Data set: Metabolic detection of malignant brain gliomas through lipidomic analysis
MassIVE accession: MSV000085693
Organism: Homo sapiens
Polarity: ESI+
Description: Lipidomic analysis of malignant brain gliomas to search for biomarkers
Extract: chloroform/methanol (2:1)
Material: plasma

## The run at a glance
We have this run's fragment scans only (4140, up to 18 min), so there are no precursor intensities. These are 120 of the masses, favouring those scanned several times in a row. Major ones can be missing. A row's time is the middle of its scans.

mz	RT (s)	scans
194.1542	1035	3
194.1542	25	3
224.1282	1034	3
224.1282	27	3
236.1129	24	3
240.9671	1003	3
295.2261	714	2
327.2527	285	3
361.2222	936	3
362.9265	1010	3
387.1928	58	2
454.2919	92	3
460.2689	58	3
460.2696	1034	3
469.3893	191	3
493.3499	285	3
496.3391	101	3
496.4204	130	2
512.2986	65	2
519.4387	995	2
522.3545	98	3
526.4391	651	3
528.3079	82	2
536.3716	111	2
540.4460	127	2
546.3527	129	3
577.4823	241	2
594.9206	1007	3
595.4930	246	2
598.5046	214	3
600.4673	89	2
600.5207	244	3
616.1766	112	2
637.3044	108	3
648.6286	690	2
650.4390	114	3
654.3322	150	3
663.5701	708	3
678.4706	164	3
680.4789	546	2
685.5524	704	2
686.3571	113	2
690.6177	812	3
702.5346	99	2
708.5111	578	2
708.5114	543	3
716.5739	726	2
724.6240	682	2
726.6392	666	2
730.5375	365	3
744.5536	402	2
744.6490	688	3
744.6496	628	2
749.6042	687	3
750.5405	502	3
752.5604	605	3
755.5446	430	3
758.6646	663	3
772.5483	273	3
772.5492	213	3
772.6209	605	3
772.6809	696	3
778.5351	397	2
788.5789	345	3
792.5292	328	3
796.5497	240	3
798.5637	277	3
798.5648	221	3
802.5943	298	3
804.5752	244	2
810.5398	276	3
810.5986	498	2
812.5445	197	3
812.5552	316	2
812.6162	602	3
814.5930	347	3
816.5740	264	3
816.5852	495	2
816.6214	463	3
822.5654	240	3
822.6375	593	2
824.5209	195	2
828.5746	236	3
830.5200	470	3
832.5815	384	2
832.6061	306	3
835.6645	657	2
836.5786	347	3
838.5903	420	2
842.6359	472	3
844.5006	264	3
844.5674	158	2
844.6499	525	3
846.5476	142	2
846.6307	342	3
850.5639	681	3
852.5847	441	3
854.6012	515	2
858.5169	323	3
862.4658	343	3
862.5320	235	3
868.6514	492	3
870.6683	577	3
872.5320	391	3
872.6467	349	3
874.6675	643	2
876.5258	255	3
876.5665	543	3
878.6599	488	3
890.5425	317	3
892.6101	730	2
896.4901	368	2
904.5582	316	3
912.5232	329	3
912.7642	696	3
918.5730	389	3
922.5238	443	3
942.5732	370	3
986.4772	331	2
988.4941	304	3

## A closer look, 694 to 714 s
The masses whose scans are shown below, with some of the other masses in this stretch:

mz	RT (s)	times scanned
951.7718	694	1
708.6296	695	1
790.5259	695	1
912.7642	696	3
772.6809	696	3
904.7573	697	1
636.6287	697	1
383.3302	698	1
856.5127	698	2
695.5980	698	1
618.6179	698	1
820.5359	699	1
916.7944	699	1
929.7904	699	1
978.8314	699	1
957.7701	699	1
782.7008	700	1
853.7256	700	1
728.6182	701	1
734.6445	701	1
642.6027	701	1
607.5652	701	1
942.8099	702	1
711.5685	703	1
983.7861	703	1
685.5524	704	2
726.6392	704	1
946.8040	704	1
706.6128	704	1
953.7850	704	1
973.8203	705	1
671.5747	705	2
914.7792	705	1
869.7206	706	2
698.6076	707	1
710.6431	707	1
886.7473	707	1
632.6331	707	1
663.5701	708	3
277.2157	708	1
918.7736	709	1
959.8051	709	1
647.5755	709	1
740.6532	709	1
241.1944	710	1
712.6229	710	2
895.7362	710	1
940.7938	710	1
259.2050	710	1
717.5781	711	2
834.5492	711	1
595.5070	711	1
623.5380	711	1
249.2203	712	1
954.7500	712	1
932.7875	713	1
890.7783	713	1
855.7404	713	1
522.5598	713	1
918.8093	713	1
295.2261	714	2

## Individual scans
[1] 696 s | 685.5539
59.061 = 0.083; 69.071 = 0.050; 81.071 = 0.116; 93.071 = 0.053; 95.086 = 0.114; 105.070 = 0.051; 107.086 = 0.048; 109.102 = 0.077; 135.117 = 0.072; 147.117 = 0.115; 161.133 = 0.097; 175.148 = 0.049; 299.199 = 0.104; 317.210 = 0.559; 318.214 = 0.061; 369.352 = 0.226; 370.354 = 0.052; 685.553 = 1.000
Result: Ion formula probably C45H74NaO3+. Estimated probability 0.56.
Annotated peaks:
- 685.553: C45H74NaO3+ precursor
- 317.210: C18H30NaO3+
- 299.199: C18H28NaO2+
- 175.148: C13H19+
- 161.133: C12H17+
- 147.117: C11H15+
- 135.117: C10H15+
- 109.102: C8H13+
- 107.086: C8H11+
- 105.070: C8H9+
- 95.086: C7H11+
- 93.071: C7H9+
- 81.071: C6H9+
- 69.071: C5H9+

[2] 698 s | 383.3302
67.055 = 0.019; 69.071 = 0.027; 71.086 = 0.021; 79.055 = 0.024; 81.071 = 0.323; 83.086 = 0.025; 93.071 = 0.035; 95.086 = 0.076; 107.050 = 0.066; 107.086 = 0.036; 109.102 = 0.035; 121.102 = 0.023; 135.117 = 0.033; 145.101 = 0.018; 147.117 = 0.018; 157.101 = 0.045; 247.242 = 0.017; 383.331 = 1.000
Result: Composition C27H43O+; not identified further. Estimated probability 1.00. Class: Steroids and steroid derivatives.
Annotated peaks:
- 383.331: C27H43O+ precursor
- 247.242: C18H31+ (loss of C9H12O)
- 157.101: C12H13+
- 147.117: C11H15+
- 145.101: C11H13+
- 135.117: C10H15+
- 121.102: C9H13+
- 109.102: C8H13+
- 107.086: C8H11+
- 107.050: C7H7O+
- 95.086: C7H11+
- 93.071: C7H9+
- 83.086: C6H11+
- 81.071: C6H9+
- 79.055: C6H7+
- 71.086: C5H11+
- 69.071: C5H9+
- 67.055: C5H7+

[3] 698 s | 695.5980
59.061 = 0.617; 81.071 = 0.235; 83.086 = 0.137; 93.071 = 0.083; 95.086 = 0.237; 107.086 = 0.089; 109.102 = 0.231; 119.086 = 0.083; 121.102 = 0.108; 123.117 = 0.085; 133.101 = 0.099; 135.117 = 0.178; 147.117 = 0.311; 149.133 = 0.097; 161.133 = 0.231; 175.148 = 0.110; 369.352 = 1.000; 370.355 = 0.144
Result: Ion formula probably C46H79O4+. Estimated probability 0.86. Class: Steroids and steroid derivatives.
Annotated peaks:
- 369.352: C27H45+
- 175.148: C13H19+
- 161.133: C12H17+
- 149.133: C11H17+
- 147.117: C11H15+
- 135.117: C10H15+
- 133.101: C10H13+
- 123.117: C9H15+
- 121.102: C9H13+
- 119.086: C9H11+
- 109.102: C8H13+
- 107.086: C8H11+
- 95.086: C7H11+
- 93.071: C7H9+
- 83.086: C6H11+
- 81.071: C6H9+

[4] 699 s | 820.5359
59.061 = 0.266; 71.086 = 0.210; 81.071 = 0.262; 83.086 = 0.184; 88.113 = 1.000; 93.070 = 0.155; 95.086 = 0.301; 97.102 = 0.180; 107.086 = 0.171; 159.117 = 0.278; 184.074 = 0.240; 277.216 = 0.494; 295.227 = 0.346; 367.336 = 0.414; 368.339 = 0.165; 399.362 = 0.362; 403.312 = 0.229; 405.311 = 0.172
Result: By mass alone: 159.117 C12H15+, 107.086 C8H11+, 97.102 C7H13+, 95.086 C7H11+, 93.070 C7H9+, 88.113 C5H14N+, 83.086 C6H11+, 81.071 C6H9+, 71.086 C5H11+, 59.061 C2H7N2+. No formula scored well. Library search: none.

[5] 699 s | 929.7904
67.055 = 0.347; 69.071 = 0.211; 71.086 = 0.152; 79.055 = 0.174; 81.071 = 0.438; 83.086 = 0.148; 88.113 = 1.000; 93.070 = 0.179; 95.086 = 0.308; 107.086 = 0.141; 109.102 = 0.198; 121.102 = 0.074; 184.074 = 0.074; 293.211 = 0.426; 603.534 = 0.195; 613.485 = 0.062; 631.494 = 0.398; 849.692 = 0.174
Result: Ion formula probably C57H105N2O7+. Another ion of the same compound would help confirm this. Estimated probability 0.89.
Annotated peaks:
- 631.494: C39H67O6+
- 293.211: C18H29O3+
- 121.102: C9H13+
- 109.102: C8H13+
- 107.086: C8H11+
- 95.086: C7H11+
- 93.070: C7H9+
- 88.113: C5H14N+
- 83.086: C6H11+
- 81.071: C6H9+
- 79.055: C6H7+
- 71.086: C5H11+
- 69.071: C5H9+
- 67.055: C5H7+

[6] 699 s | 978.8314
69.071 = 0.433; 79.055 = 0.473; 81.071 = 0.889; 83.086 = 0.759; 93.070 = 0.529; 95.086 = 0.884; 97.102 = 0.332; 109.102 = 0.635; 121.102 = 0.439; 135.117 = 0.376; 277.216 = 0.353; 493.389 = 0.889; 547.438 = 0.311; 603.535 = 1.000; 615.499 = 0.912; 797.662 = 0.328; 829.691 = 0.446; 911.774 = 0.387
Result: By mass alone: 135.117 C10H15+, 121.102 C9H13+, 109.102 C8H13+, 97.102 C7H13+, 95.086 C7H11+, 93.070 C7H9+, 83.086 C6H11+, 81.071 C6H9+, 79.055 C6H7+, 69.071 C5H9+. No formula scored well. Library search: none.

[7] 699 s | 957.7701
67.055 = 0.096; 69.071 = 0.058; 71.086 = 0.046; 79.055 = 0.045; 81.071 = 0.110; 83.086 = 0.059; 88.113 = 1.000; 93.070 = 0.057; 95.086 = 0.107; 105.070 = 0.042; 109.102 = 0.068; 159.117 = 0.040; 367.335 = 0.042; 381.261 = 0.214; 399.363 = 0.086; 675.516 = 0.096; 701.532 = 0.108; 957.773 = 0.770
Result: Ion formula probably C57H106NaO9+.

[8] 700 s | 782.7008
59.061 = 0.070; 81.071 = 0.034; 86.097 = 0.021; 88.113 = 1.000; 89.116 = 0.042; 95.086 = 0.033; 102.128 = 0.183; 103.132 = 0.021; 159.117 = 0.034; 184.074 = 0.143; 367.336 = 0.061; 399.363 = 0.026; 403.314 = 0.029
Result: By mass alone: 102.128 C6H16N+, 88.113 C5H14N+, 59.061 C2H7N2+. No formula scored well. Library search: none.

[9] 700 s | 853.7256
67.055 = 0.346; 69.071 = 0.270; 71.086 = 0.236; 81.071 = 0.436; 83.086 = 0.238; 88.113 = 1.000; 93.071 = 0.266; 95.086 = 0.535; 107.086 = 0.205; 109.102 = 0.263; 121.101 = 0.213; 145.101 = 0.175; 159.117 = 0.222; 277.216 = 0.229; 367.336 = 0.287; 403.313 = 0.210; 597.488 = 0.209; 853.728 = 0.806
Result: Ion formula probably C53H98NaO6+. A better scan would help confirm this. Estimated probability 0.86.
Annotated peaks:
- 853.728: C53H98NaO6+ precursor
- 597.488: C37H66NaO4+
- 159.117: C12H15+
- 145.101: C11H13+
- 121.101: C9H13+
- 109.102: C8H13+
- 107.086: C8H11+
- 95.086: C7H11+
- 93.071: C7H9+
- 83.086: C6H11+
- 81.071: C6H9+
- 71.086: C5H11+
- 69.071: C5H9+
- 67.055: C5H7+

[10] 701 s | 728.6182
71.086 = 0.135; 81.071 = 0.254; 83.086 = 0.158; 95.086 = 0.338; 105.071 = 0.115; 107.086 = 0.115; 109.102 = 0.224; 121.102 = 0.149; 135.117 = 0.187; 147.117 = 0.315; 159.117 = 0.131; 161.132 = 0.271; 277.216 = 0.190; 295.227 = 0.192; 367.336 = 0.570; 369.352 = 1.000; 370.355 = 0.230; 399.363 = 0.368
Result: Likely formula C46H78O5 ([M+NH4]+, ion C46H82NO5+). Estimated probability 0.77. Class: Steroids and steroid derivatives.
Annotated peaks:
- 399.363: C28H47O+
- 369.352: C27H45+
- 367.336: C27H43+
- 295.227: C18H31O3+
- 277.216: C18H29O2+
- 161.132: C12H17+
- 159.117: C12H15+
- 147.117: C11H15+
- 135.117: C10H15+
- 121.102: C9H13+
- 109.102: C8H13+
- 107.086: C8H11+
- 105.071: C8H9+
- 95.086: C7H11+
- 83.086: C6H11+
- 81.071: C6H9+
- 71.086: C5H11+

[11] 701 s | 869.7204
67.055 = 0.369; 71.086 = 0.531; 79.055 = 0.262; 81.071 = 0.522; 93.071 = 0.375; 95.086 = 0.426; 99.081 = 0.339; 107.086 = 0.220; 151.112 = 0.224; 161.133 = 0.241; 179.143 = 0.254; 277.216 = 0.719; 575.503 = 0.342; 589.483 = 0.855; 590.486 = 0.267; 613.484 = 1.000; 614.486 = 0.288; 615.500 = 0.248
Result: Ion formula probably C53H98NaO7+.
Annotated peaks:
- 613.484: C37H66NaO5+
- 179.143: C12H19O+
- 161.133: C12H17+
- 151.112: C10H15O+
- 107.086: C8H11+
- 99.081: C6H11O+
- 95.086: C7H11+
- 93.071: C7H9+
- 81.071: C6H9+
- 79.055: C6H7+
- 71.086: C5H11+
- 67.055: C5H7+

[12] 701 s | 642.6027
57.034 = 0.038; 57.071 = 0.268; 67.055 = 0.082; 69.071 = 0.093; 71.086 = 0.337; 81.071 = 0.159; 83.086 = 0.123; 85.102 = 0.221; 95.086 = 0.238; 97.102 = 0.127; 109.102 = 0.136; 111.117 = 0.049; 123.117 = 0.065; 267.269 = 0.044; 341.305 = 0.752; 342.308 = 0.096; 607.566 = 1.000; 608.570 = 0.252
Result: Lipid: DG 18:0_18:0 (C39H76O5, [M+NH4]+).
Annotated peaks:
- 607.566: C39H75O4+ (loss of H2O + NH3)
- 341.305: C21H41O3+
- 267.269: C18H35O+
- 123.117: C9H15+
- 111.117: C8H15+
- 109.102: C8H13+
- 97.102: C7H13+
- 95.086: C7H11+
- 85.102: C6H13+
- 83.086: C6H11+
- 81.071: C6H9+
- 71.086: C5H11+
- 69.071: C5H9+
- 67.055: C5H7+
- 57.071: C4H9+

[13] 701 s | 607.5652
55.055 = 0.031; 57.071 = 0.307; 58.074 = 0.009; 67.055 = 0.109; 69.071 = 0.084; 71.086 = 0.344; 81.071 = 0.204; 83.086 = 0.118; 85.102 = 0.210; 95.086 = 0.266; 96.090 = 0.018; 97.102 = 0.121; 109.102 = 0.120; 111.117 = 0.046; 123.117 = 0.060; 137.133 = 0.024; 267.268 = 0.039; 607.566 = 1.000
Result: Appears at about the same time as scan 12, and the two masses fit one molecule, C39H76O5, as [M+NH4]+ there and [M+H-H2O]+ here. So this ion is probably C39H75O4+.
Annotated peaks:
- 607.566: C39H75O4+ precursor
- 267.268: C18H35O+
- 137.133: C10H17+
- 123.117: C9H15+
- 111.117: C8H15+
- 109.102: C8H13+
- 97.102: C7H13+
- 95.086: C7H11+
- 85.102: C6H13+
- 83.086: C6H11+
- 81.071: C6H9+
- 71.086: C5H11+
- 69.071: C5H9+
- 67.055: C5H7+
- 57.071: C4H9+
- 55.055: C4H7+

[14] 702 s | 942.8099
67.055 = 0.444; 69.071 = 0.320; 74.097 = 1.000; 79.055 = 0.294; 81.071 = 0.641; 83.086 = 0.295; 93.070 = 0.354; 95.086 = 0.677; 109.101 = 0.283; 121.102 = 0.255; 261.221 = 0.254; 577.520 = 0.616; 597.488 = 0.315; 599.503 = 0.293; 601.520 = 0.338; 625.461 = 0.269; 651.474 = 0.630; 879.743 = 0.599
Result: Ion formula probably C59H108NO7+. A better scan would help confirm this. Estimated probability 0.76.
Annotated peaks:
- 879.743: C57H99O6+
- 601.520: C39H69O4+
- 599.503: C39H67O4+
- 597.488: C39H65O4+
- 577.520: C37H69O4+
- 261.221: C18H29O+
- 121.102: C9H13+
- 109.101: C8H13+
- 95.086: C7H11+
- 93.070: C7H9+
- 83.086: C6H11+
- 81.071: C6H9+
- 79.055: C6H7+
- 69.071: C5H9+
- 67.055: C5H7+

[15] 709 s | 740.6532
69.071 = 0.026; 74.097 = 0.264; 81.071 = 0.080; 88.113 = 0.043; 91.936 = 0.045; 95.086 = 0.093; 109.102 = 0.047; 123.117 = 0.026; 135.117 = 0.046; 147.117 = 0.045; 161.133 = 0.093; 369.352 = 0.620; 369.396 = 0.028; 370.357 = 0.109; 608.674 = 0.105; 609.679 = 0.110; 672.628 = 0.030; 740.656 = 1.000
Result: Ion formula probably C48H86NO4+. A better scan would help confirm this. Estimated probability 0.70.
Annotated peaks:
- 740.656: C48H86NO4+ precursor
- 672.628: C44H82NO3+ (loss of C4H4O)
- 369.352: C27H45+
- 161.133: C12H17+
- 147.117: C11H15+
- 135.117: C10H15+
- 123.117: C9H15+
- 109.102: C8H13+
- 95.086: C7H11+
- 81.071: C6H9+
- 69.071: C5H9+

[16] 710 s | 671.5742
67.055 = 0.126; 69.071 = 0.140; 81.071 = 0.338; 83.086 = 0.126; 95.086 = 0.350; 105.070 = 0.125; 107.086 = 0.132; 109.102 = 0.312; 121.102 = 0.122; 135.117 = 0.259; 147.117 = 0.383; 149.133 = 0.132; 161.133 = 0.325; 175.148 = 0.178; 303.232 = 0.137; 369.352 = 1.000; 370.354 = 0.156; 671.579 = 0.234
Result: Tentative formulas, best first: C47H75O2+ 0.52. If right, neutral C47H74O2, [M+H]+. Assuming C47H75O2+: peaks explained: 369.352 C27H45+, 303.232 C20H31O2+, 175.148 C13H19+, 161.133 C12H17+, 149.133 C11H17+, 147.117 C11H15+, 135.117 C10H15+, 121.102 C9H13+, 109.102 C8H13+, 107.086 C8H11+, 105.070 C8H9+, 95.086 C7H11+, 83.086 C6H11+, 81.071 C6H9+, 69.071 C5H9+, 67.055 C5H7+. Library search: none.

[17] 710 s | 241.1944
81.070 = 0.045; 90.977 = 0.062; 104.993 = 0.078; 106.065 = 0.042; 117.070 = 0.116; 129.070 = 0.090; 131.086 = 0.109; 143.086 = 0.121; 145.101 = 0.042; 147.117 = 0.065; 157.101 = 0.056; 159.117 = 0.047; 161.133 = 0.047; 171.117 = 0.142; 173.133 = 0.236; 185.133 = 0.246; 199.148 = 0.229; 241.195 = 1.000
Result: Composition C18H25+; not identified further. Estimated probability 0.99.
Annotated peaks:
- 241.195: C18H25+ precursor
- 199.148: C15H19+ (loss of C3H6)
- 185.133: C14H17+ (loss of C4H8)
- 173.133: C13H17+ (loss of C5H8)
- 171.117: C13H15+ (loss of C5H10)
- 161.133: C12H17+ (loss of C6H8)
- 159.117: C12H15+ (loss of C6H10)
- 157.101: C12H13+ (loss of C6H12)
- 147.117: C11H15+ (loss of C7H10)
- 145.101: C11H13+ (loss of C7H12)
- 143.086: C11H11+ (loss of C7H14)
- 131.086: C10H11+ (loss of C8H14)
- 129.070: C10H9+ (loss of C8H16)
- 117.070: C9H9+ (loss of C9H16)
- 81.070: C6H9+ (loss of C12H16)

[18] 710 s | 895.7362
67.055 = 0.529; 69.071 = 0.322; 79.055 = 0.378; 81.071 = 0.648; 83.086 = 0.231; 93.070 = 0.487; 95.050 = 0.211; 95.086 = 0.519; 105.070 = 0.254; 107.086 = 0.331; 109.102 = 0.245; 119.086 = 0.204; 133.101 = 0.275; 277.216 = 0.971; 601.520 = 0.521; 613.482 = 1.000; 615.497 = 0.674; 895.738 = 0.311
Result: Ion formula probably C55H100NaO7+.
Annotated peaks:
- 895.738: C55H100NaO7+ precursor
- 133.101: C10H13+
- 119.086: C9H11+
- 109.102: C8H13+
- 107.086: C8H11+
- 105.070: C8H9+
- 95.086: C7H11+
- 95.050: C6H7O+
- 93.070: C7H9+
- 83.086: C6H11+
- 81.071: C6H9+
- 79.055: C6H7+
- 69.071: C5H9+
- 67.055: C5H7+

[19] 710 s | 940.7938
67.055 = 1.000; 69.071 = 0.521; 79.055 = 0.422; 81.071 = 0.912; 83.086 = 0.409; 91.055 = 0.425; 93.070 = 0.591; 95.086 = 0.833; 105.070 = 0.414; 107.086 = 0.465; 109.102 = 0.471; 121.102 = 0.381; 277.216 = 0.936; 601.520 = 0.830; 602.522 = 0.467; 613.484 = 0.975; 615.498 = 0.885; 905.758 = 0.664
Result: Ion formula probably C57H107NNaO7+. Another ion of the same compound would help confirm this. Estimated probability 0.90.
Annotated peaks:
- 613.484: C37H66NaO5+
- 121.102: C9H13+
- 109.102: C8H13+
- 107.086: C8H11+
- 105.070: C8H9+
- 95.086: C7H11+
- 93.070: C7H9+
- 91.055: C7H7+
- 83.086: C6H11+
- 81.071: C6H9+
- 79.055: C6H7+
- 69.071: C5H9+
- 67.055: C5H7+

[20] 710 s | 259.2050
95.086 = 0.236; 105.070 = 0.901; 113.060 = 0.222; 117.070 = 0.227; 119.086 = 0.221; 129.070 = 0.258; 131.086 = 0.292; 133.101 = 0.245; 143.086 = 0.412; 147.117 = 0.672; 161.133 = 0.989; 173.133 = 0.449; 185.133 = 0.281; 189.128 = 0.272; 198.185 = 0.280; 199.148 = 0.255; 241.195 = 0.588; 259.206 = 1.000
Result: Composition C18H27O+; not identified further. Estimated probability 1.00. Class: Fatty Acyls.
Annotated peaks:
- 259.206: C18H27O+ precursor
- 241.195: C18H25+ (loss of H2O)
- 199.148: C15H19+ (loss of C3H8O)
- 189.128: C13H17O+ (loss of C5H10)
- 185.133: C14H17+ (loss of C4H10O)
- 173.133: C13H17+ (loss of C5H10O)
- 161.133: C12H17+ (loss of C6H10O)
- 147.117: C11H15+ (loss of C7H12O)
- 143.086: C11H11+ (loss of C7H16O)
- 133.101: C10H13+ (loss of C8H14O)
- 131.086: C10H11+ (loss of C8H16O)
- 129.070: C10H9+ (loss of C8H18O)
- 119.086: C9H11+ (loss of C9H16O)
- 117.070: C9H9+ (loss of C9H18O)
- 105.070: C8H9+ (loss of C10H18O)
- 95.086: C7H11+ (loss of C11H16O)

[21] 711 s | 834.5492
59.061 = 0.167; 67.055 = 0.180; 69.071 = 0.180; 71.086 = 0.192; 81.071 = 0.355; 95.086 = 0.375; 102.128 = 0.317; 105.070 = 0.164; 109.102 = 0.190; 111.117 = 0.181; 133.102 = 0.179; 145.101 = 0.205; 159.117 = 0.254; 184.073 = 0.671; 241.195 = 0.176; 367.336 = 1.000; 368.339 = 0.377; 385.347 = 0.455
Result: By mass alone: 159.117 C12H15+, 145.101 C11H13+, 133.102 C10H13+, 111.117 C8H15+, 109.102 C8H13+, 105.070 C8H9+, 102.128 C6H16N+, 95.086 C7H11+, 81.071 C6H9+, 71.086 C5H11+, 69.071 C5H9+, 67.055 C5H7+, 59.061 C2H7N2+. No formula scored well. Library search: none.

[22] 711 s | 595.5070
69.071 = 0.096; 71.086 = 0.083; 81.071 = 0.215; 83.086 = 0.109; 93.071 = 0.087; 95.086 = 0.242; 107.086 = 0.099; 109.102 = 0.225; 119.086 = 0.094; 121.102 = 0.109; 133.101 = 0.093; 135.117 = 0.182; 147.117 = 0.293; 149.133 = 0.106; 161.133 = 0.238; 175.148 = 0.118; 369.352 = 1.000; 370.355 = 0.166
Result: Tentative formulas, best first: C40H67O3+ 0.64. If right, neutral C40H66O3, [M+H]+. Assuming C40H67O3+: fragment formulas: 369.352 C27H45+, 175.148 C13H19+, 161.133 C12H17+, 149.133 C11H17+, 147.117 C11H15+, 135.117 C10H15+, 133.101 C10H13+, 121.102 C9H13+, 119.086 C9H11+, 109.102 C8H13+, 107.086 C8H11+, 95.086 C7H11+, 93.071 C7H9+, 83.086 C6H11+, 81.071 C6H9+, 71.086 C5H11+, 69.071 C5H9+. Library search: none.

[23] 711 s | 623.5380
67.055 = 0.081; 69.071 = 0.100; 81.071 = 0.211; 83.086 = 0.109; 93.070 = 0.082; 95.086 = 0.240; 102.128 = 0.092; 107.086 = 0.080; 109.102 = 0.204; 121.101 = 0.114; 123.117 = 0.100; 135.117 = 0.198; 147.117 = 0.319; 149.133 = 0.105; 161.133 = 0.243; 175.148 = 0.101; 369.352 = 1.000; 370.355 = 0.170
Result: Tentatively the lipid CE 15:2;O (C42H70O3, [M+H]+). Estimated probability 0.53.
Annotated peaks:
- 369.352: C27H45+
- 175.148: C13H19+
- 161.133: C12H17+
- 149.133: C11H17+
- 147.117: C11H15+
- 135.117: C10H15+
- 123.117: C9H15+
- 121.101: C9H13+
- 109.102: C8H13+
- 107.086: C8H11+
- 95.086: C7H11+
- 93.070: C7H9+
- 83.086: C6H11+
- 81.071: C6H9+
- 69.071: C5H9+
- 67.055: C5H7+

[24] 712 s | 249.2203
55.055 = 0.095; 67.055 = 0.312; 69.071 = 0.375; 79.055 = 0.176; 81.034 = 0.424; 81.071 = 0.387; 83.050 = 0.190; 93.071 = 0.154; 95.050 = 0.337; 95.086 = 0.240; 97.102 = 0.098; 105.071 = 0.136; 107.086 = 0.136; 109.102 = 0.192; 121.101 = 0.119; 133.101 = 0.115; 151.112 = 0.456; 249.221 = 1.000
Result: Composition C17H29O+; not identified further. Estimated probability 1.00.
Annotated peaks:
- 249.221: C17H29O+ precursor
- 151.112: C10H15O+ (loss of C7H14)
- 133.101: C10H13+ (loss of C7H16O)
- 121.101: C9H13+ (loss of C8H16O)
- 109.102: C8H13+ (loss of C9H16O)
- 107.086: C8H11+ (loss of C9H18O)
- 105.071: C8H9+ (loss of C9H20O)
- 97.102: C7H13+ (loss of C10H16O)
- 95.086: C7H11+ (loss of C10H18O)
- 95.050: C6H7O+ (loss of C11H22)
- 93.071: C7H9+ (loss of C10H20O)
- 83.050: C5H7O+ (loss of C12H22)
- 81.071: C6H9+ (loss of C11H20O)
- 81.034: C5H5O+ (loss of C12H24)
- 79.055: C6H7+ (loss of C11H22O)
- 69.071: C5H9+ (loss of C12H20O)
- 67.055: C5H7+ (loss of C12H22O)
- 55.055: C4H7+ (loss of C13H22O)

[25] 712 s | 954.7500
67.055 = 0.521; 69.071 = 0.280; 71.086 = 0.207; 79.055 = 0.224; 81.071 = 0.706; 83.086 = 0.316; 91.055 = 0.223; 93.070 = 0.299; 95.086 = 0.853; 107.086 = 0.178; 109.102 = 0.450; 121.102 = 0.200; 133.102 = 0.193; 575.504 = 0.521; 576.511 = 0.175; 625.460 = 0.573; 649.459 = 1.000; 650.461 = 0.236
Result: By mass alone: 133.102 C10H13+, 121.102 C9H13+, 109.102 C8H13+, 107.086 C8H11+, 95.086 C7H11+, 93.070 C7H9+, 91.055 C7H7+, 83.086 C6H11+, 81.071 C6H9+, 79.055 C6H7+, 71.086 C5H11+, 69.071 C5H9+, 67.055 C5H7+. No formula scored well. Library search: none.

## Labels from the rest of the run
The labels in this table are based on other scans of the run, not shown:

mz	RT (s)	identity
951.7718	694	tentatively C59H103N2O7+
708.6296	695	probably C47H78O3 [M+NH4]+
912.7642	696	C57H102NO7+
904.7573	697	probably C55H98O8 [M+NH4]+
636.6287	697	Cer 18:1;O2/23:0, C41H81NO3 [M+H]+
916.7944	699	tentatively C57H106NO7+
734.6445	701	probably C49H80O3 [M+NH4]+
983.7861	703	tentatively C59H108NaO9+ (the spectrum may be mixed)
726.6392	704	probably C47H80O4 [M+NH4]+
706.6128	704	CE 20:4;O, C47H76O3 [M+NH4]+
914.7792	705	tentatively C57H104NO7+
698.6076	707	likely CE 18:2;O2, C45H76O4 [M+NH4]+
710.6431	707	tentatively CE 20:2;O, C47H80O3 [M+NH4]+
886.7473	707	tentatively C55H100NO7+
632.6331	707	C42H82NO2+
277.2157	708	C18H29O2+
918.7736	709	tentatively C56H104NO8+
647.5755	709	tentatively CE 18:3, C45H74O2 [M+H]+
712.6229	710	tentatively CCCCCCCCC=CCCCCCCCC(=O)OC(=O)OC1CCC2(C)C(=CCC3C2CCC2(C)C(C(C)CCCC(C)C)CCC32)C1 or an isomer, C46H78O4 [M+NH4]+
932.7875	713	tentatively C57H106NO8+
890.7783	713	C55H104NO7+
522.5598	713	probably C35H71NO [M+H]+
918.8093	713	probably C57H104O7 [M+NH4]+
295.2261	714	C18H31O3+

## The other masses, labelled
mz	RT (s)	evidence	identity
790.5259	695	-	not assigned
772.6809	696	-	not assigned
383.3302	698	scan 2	C27H43O+
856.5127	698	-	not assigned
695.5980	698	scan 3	tentatively C46H79O4+
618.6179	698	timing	probably [M+H-H2O]+ of the molecule that gives 636.6287 (Cer 18:1;O2/23:0)
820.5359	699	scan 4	not assigned
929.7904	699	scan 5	tentatively C57H105N2O7+
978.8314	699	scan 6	not assigned
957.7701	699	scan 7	tentatively C57H106NaO9+
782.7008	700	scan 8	not assigned
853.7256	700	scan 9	tentatively C53H98NaO6+
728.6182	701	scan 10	probably C46H78O5 [M+NH4]+
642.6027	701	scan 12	DG 18:0_18:0, C39H76O5 [M+NH4]+
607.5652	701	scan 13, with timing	probably [M+H-H2O]+ of the molecule that gives 642.6027 (DG 18:0_18:0)
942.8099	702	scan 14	tentatively C59H108NO7+
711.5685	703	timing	probably [M+Na]+ of the molecule that gives 706.6128 (CE 20:4;O)
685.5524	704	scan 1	tentatively C45H74NaO3+
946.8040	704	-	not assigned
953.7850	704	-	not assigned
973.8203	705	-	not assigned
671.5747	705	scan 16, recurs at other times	not assigned (perhaps background, or a peak's tail)
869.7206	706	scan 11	tentatively C53H98NaO7+
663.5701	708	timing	probably [M+H-H2O]+ of the molecule that gives 698.6076 (likely CE 18:2;O2)
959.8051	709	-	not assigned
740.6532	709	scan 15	tentatively C48H86NO4+
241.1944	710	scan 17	C18H25+
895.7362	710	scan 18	tentatively C55H100NaO7+
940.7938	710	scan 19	tentatively C57H107NNaO7+
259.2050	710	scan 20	C18H27O+
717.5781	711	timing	probably [M+Na]+ of the molecule that gives 712.6229 (C46H78O4)
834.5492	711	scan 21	not assigned
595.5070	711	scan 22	not assigned
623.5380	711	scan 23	tentatively CE 15:2;O, C42H70O3 [M+H]+
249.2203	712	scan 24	C17H29O+
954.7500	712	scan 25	not assigned
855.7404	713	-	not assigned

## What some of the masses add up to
- At 697 s, 2 masses probably come from one molecule, Cer 18:1;O2/23:0 (C41H81NO3): 636.6287 [M+H]+ and 618.6179 [M+H-H2O]+.
- At 701 s, 2 masses probably come from one molecule, DG 18:0_18:0 (C39H76O5): 642.6027 [M+NH4]+ and 607.5652 [M+H-H2O]+.
- At 704 s, 2 masses probably come from one molecule, CE 20:4;O (C47H76O3): 706.6128 [M+NH4]+ and 711.5685 [M+Na]+.
- At 707 s, 2 masses probably come from one molecule, likely CE 18:2;O2 (C45H76O4): 698.6076 [M+NH4]+ and 663.5701 [M+H-H2O]+.
- At 710 s, 2 masses probably come from one molecule, tentatively CCCCCCCCC=CCCCCCCCC(=O)OC(=O)OC1CCC2(C)C(=CCC3C2CCC2(C)C(C(C)CCCC(C)C)CCC32)C1 or an isomer (C46H78O4): 712.6229 [M+NH4]+ and 717.5781 [M+Na]+.